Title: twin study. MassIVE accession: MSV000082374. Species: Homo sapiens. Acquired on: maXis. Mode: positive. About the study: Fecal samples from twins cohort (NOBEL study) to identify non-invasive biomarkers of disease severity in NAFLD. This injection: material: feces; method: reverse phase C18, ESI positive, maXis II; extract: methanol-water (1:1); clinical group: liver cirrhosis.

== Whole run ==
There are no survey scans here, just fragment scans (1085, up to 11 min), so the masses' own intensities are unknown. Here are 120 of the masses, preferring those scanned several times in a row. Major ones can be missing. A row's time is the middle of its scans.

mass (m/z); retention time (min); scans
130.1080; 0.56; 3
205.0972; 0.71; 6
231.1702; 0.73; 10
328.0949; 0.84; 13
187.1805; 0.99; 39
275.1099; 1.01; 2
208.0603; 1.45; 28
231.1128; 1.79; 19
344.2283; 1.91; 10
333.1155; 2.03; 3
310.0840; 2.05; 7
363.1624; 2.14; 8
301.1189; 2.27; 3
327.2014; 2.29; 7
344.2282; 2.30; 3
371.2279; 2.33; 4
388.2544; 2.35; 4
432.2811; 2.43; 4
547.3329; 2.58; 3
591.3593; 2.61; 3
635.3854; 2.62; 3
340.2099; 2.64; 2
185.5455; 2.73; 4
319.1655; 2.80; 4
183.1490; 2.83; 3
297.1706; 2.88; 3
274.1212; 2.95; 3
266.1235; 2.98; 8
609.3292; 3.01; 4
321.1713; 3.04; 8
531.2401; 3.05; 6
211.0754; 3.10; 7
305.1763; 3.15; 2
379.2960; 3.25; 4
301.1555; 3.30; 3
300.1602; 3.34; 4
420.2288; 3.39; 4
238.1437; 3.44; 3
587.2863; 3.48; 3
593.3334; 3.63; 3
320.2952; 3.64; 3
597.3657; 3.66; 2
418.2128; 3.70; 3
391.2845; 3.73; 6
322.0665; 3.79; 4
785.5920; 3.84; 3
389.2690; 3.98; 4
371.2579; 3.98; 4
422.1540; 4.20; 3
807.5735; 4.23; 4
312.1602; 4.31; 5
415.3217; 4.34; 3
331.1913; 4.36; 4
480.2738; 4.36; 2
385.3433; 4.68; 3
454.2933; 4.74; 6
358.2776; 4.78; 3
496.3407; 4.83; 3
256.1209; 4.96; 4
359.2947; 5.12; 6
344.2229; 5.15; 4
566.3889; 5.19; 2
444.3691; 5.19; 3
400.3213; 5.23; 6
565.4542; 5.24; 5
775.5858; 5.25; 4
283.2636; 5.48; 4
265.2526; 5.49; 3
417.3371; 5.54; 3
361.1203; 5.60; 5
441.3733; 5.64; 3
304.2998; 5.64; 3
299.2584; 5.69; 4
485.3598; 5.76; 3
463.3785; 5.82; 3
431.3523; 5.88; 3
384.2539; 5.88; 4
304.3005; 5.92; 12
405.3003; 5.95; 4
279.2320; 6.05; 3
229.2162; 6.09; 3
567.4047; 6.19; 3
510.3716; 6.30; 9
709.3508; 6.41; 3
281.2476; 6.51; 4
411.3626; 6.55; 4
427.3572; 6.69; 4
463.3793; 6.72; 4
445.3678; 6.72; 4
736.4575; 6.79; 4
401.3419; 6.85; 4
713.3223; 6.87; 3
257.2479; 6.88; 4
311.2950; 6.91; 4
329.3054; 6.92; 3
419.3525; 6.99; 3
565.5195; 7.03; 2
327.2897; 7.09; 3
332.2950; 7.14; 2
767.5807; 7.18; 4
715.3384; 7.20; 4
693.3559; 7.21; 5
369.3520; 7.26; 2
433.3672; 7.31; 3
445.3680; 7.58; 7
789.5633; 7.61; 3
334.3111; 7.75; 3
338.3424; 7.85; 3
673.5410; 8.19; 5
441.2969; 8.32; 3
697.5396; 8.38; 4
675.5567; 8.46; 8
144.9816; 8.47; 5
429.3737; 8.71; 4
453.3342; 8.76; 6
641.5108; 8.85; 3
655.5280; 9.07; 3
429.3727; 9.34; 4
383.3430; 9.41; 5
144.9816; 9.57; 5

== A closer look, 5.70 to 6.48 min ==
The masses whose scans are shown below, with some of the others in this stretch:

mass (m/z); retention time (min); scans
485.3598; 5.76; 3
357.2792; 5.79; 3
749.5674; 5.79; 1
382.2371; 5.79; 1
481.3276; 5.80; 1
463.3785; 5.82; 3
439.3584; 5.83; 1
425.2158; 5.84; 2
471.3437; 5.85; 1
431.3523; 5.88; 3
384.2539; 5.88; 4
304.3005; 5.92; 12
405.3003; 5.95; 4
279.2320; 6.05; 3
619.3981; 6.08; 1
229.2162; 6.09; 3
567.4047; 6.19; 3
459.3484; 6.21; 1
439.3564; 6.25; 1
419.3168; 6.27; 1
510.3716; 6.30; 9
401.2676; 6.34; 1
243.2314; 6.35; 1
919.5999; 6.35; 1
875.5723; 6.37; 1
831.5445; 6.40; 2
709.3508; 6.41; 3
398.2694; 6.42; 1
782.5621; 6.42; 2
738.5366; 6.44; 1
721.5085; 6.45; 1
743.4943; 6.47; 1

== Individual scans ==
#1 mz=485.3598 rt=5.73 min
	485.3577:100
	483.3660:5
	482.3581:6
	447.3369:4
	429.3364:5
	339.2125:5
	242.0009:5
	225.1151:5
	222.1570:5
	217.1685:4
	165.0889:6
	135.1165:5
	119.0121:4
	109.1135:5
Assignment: Ion formula probably C29H50NaO4+. Another ion of the same compound would help confirm this.

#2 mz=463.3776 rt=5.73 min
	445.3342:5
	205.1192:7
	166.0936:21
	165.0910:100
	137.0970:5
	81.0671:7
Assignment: C29H51O4+; most likely C29H50O4 as [M+H]+. No structure assigned. Estimated probability 0.75. Class: Prenol lipids.
Peak formulas, by exact mass:
m/z 165.0910 C10H13O2+
Chance of each structure for C29H50O4 [M+H]+:
Cc1c(C)c2c(c(C)c1O)CCC(C)(CCCC(C)CC(O)CC(C)CCCC(C)(C)O)O2, p=8%
Cc1c(C)c2c(c(C)c1O)CCC(C)(CCCC(C)CCCC(C)(O)CCCC(C)(C)O)O2, p=6%
Cc1c(C)c2c(c(C)c1O)CCC(C)(CCCC(C)CCCC(C)CCCC(C)(O)CO)O2 (in silico), p=5%
Cc1c(C)c2c(c(C)c1O)CCC(C)(CCCC(C)CCCC(C)CCC(O)C(C)(C)O)O2 (in silico), p=3%
something else, p=78%

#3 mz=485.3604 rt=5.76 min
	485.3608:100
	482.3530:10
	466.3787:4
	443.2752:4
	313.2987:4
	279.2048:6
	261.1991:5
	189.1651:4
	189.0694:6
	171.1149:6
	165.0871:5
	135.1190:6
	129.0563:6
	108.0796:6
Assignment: Comes out with scan 2, and the two masses fit one molecule, C29H50O4, as [M+H]+ there and [M+Na]+ here. Going by this scan only: Small ions: 108.0796 C7H10N+.

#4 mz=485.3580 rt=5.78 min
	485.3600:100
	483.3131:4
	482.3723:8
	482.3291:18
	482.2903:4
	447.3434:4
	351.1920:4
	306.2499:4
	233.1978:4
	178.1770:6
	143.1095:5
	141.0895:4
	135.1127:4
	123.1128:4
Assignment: Comes out with scan 2, and the two masses fit one molecule, C29H50O4, as [M+H]+ there and [M+Na]+ here. The ion is then C29H50NaO4+.

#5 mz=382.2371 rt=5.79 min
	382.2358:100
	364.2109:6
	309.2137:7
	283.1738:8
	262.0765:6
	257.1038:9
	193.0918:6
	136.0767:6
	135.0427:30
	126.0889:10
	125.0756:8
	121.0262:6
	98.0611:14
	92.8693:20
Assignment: Ion formula probably C24H32NO3+.

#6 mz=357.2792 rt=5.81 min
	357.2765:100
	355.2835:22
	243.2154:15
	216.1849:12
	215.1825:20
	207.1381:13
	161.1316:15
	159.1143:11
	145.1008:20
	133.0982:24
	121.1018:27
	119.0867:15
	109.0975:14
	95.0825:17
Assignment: Ion formula C24H37O2+; adduct and structure open.

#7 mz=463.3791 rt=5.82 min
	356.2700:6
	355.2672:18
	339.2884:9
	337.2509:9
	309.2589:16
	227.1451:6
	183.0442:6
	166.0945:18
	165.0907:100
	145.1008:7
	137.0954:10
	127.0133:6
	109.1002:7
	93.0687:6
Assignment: C29H51O4+; most likely C29H50O4 as [M+H]+. No structure assigned. Estimated probability 0.78. Class: Prenol lipids.
Peak formulas, by exact mass:
m/z 93.0687 C7H9+
m/z 109.1002 C8H13+
m/z 137.0954 C9H13O+
m/z 145.1008 C11H13+
m/z 165.0907 C10H13O2+
m/z 339.2884 C21H39O3+

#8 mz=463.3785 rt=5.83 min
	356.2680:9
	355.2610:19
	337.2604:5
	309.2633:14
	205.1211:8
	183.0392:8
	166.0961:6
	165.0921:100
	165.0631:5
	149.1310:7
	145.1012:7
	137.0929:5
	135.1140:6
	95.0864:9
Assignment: Ion formula probably C29H51O4+.

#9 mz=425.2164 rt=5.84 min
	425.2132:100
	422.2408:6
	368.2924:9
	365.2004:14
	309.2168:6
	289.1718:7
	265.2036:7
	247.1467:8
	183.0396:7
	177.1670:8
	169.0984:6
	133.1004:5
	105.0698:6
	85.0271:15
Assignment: Small ions: 133.1004 C10H13+, 105.0698 C8H9+, 85.0271 C4H5O2+.

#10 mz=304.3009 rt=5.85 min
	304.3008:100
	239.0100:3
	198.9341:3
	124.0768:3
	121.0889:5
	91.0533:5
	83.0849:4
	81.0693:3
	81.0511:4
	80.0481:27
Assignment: Small ions: 91.0533 C7H7+, 83.0849 C6H11+, 81.0693 C6H9+.

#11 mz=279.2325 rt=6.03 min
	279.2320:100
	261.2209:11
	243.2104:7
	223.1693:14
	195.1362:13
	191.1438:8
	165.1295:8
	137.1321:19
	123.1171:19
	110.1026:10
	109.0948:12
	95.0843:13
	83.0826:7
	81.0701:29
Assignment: Ion formula C18H31O2+; adduct and structure open. Estimated probability 1.00.
Peak formulas, by exact mass:
m/z 81.0701 C6H9+
m/z 95.0843 C7H11+
m/z 123.1171 C9H15+
m/z 137.1321 C10H17+
m/z 195.1362 C12H19O2+
m/z 223.1693 C14H23O2+
m/z 243.2104 C18H27+
m/z 261.2209 C18H29O+
m/z 279.2320 C18H31O2+ (precursor)

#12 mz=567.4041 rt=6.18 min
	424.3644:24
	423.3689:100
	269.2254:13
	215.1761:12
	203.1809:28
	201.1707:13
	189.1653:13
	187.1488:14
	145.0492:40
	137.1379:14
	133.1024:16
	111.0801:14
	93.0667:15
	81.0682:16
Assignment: Ion formula probably C36H55O5+. This scan alone may not settle the call. Much of the strong signal is not assigned to this ion.

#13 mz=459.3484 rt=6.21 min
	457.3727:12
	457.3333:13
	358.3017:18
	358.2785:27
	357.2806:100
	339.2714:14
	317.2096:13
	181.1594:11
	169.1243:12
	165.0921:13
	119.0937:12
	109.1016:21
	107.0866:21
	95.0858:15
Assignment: Ion formula probably C29H47O4+. This scan alone may not settle the call.

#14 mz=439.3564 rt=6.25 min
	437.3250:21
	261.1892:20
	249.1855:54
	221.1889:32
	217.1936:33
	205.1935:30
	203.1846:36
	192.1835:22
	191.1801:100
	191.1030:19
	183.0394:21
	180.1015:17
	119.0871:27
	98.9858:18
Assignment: Ion formula probably C30H47O2+.

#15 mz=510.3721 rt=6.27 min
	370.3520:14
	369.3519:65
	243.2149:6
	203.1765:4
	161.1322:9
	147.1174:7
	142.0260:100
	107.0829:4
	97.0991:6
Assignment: [M+H]+ of C29H52NO4P; probably CC(C)CCCC(C)C1CCC2C3CC=C4CC(OP(=O)(O)OCCN)CCC4(C)C3CCC12C or a near isomer. Estimated probability 0.75.
Peak formulas, by exact mass:
m/z 142.0260 C2H9NO4P+
m/z 161.1322 C12H17+
Chance of each structure for C29H52NO4P [M+H]+:
CC(C)CCCC(C)C1CCC2C3CC=C4CC(OP(=O)(O)OCCN)CCC4(C)C3CCC12C, p=35%
something else, p=65%

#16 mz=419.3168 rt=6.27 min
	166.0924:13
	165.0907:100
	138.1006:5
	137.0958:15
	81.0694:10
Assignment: C26H43O4+; most likely C26H42O4 as [M+H]+. No structure assigned. This scan alone may not settle the call. Estimated probability 0.72.
Peak formulas, by exact mass:
m/z 81.0694 C6H9+
m/z 137.0958 C9H13O+
m/z 165.0907 C10H13O2+
Chance of each structure for C26H42O4 [M+H]+:
11'-Carboxy-alpha-chromanol, Cc1c(C)c2c(c(C)c1O)CCC(C)(CCCC(C)CCCC(C)CCC(=O)O)O2, p=28%
CCCCCCOCCCCCCC(=O)C1(C)CCc2c(C)c(O)c(C)c(C)c2O1, p=4%
something else, p=68%

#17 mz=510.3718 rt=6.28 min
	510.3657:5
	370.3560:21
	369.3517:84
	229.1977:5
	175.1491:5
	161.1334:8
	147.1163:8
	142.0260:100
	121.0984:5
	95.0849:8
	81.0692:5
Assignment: [M+H]+ of C29H52NO4P; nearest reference CC(C)CCCC(C)C1CCC2C3CC=C4CC(OP(=O)(O)OCCN)CCC4(C)C3CCC12C, or a close isomer.
Peak formulas, by exact mass:
m/z 81.0692 C6H9+
m/z 95.0849 C7H11+
m/z 142.0260 C2H9NO4P+
m/z 147.1163 C11H15+
m/z 369.3517 C27H45+
m/z 510.3657 C29H53NO4P+ (precursor)

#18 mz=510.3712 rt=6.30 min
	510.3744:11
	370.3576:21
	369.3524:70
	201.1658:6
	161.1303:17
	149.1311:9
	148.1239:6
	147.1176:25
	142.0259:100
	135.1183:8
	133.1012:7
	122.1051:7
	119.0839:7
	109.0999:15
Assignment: [M+H]+ of C29H52NO4P; probably CC(C)CCCC(C)C1CCC2C3CC=C4CC(OP(=O)(O)OCCN)CCC4(C)C3CCC12C or a near isomer.

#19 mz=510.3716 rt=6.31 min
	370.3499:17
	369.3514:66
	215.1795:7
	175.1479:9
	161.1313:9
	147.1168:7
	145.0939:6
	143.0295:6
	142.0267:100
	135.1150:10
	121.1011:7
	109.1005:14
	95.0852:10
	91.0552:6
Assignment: Ion formula C29H53NO4P+; adduct and structure open. This scan alone may not settle the call.

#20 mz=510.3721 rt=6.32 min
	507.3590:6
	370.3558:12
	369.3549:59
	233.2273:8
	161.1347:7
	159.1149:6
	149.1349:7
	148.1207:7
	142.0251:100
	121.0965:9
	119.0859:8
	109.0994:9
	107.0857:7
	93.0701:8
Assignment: [M+H]+ of C29H52NO4P; a weak lead is CC(C)CCCC(C)C1CCC2C3CC=C4CC(OP(=O)(O)OCCN)CCC4(C)C3CCC12C or something close to it. This scan alone may not settle the call. Estimated probability 0.68.
Peak formulas, by exact mass:
m/z 93.0701 C7H9+
m/z 107.0857 C8H11+
m/z 119.0859 C9H11+
m/z 142.0251 C2H9NO4P+
Chance of each structure:
CC(C)CCCC(C)C1CCC2C3CC=C4CC(OP(=O)(O)OCCN)CCC4(C)C3CCC12C as [M+H]+, p=20%
CC(C)CCCC(C)C1CCC2C3CC=C4CC(OP5(=O)OCCO5)CCC4(C)C3CCC12C as [M+NH4]+, p=5%
something else, p=75%

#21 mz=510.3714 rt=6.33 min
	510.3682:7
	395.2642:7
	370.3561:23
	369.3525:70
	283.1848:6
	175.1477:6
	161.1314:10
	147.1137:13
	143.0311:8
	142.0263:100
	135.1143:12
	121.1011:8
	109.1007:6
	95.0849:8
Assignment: Ion formula C29H53NO4P+; adduct and structure open. This scan alone may not settle the call.

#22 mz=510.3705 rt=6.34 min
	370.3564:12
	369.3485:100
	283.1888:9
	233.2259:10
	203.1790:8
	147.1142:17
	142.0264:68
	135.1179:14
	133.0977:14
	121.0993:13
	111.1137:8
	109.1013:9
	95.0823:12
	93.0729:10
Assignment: [M+H]+ of C29H52NO4P; probably CC(C)CCCC(C)C1CCC2C3CC=C4CC(OP(=O)(O)OCCN)CCC4(C)C3CCC12C or a near isomer. Estimated probability 0.74.
Peak formulas, by exact mass:
m/z 109.1013 C8H13+
m/z 142.0264 C2H9NO4P+
m/z 203.1790 C15H23+
m/z 233.2259 C17H29+
m/z 369.3485 C27H45+
Chance of each structure:
CC(C)CCCC(C)C1CCC2C3CC=C4CC(OP(=O)(O)OCCN)CCC4(C)C3CCC12C as [M+H]+, p=31%
CC(C)CCCC(C)C1CCC2C3CC=C4CC(OP5(=O)OCCO5)CCC4(C)C3CCC12C as [M+NH4]+, p=8%
something else, p=61%

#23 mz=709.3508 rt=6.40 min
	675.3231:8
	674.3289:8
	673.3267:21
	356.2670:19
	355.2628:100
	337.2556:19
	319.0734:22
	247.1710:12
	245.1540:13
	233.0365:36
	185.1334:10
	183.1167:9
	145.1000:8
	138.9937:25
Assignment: Precursor loses 2 H2O to 673.3267. Small ions: 145.1000 C11H13+.

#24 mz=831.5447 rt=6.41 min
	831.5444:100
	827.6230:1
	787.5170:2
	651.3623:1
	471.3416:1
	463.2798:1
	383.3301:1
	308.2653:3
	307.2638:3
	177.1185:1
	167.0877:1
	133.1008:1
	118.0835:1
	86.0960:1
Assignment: Small ions: 133.1008 C10H13+, 86.0960 C5H12N+.

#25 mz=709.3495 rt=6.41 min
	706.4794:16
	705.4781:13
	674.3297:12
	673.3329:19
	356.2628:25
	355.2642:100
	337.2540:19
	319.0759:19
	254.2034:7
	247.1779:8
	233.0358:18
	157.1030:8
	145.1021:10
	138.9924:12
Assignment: No annotation.

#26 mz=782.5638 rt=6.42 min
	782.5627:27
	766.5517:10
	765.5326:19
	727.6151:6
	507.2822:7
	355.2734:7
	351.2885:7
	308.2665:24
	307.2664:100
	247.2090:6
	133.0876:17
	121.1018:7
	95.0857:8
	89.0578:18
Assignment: Precursor loses NH3 to 765.5326. Small ions: 95.0857 C7H11+.

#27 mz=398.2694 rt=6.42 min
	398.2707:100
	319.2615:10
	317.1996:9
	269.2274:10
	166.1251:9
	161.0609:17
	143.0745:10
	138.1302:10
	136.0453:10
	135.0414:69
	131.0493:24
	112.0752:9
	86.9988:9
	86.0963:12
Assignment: Small ions: 112.0752 C6H10NO+, 86.0963 C5H12N+.

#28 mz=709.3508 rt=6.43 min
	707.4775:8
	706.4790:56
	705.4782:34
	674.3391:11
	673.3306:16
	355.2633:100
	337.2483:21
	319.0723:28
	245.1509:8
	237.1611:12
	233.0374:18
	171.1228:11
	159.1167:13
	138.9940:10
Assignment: Small ions: 171.1228 C7H15N4O+, 159.1167 C12H15+.

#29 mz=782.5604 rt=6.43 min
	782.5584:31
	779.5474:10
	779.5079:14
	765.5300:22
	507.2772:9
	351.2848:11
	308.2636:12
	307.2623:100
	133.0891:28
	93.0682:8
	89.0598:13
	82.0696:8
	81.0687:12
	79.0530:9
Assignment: Precursor loses NH3 to 765.5300. Small ions: 89.0598 C4H9O2+, 81.0687 C6H9+, 79.0530 C6H7+.

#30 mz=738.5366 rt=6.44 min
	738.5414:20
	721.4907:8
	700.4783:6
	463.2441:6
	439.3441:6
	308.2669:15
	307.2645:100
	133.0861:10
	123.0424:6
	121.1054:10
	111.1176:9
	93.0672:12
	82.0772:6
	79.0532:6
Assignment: Small ions: 133.0861 C6H13O3+, 79.0532 C6H7+.

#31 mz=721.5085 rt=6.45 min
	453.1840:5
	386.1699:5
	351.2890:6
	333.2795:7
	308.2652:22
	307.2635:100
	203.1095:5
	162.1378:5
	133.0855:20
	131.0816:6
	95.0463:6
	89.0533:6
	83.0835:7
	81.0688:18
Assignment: Small ions: 133.0855 C6H13O3+, 81.0688 C6H9+.

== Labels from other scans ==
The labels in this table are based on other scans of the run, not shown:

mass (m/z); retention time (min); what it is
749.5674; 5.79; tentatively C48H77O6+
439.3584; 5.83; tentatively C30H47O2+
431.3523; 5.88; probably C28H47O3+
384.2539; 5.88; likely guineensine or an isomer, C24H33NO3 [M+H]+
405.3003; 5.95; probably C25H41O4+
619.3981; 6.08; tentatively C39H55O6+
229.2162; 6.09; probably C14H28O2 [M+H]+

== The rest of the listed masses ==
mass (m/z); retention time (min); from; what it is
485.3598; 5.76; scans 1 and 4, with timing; probably [M+Na]+ of the molecule that gives 463.3785 (C29H50O4)
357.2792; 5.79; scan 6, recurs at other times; probably C24H37O2+ (perhaps background, or a peak's tail)
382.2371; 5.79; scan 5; tentatively C24H32NO3+
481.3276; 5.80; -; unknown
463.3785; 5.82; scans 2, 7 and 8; probably C29H50O4 [M+H]+
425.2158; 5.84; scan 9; unknown
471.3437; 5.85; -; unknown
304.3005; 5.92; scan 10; unknown
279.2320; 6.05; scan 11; C18H31O2+
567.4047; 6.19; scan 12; tentatively C36H55O5+ (the spectrum may be mixed)
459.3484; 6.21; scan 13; tentatively C29H47O4+
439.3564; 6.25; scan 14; tentatively C30H47O2+
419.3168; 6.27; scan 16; probably C26H42O4 [M+H]+
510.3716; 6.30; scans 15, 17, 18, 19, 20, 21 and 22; likely CC(C)CCCC(C)C1CCC2C3CC=C4CC(OP(=O)(O)OCCN)CCC4(C)C3CCC12C or an isomer, C29H52NO4P [M+H]+
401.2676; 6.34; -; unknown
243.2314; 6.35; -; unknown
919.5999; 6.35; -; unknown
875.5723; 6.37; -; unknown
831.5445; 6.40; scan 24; unknown
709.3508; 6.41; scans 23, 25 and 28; unknown
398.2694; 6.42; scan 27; unknown
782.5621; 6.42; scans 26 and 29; unknown
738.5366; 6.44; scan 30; unknown
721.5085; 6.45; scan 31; unknown
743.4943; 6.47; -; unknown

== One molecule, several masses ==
- At 5.82 min, 2 masses probably come from one molecule, C29H50O4: 463.3785 [M+H]+ and 485.3598 [M+Na]+.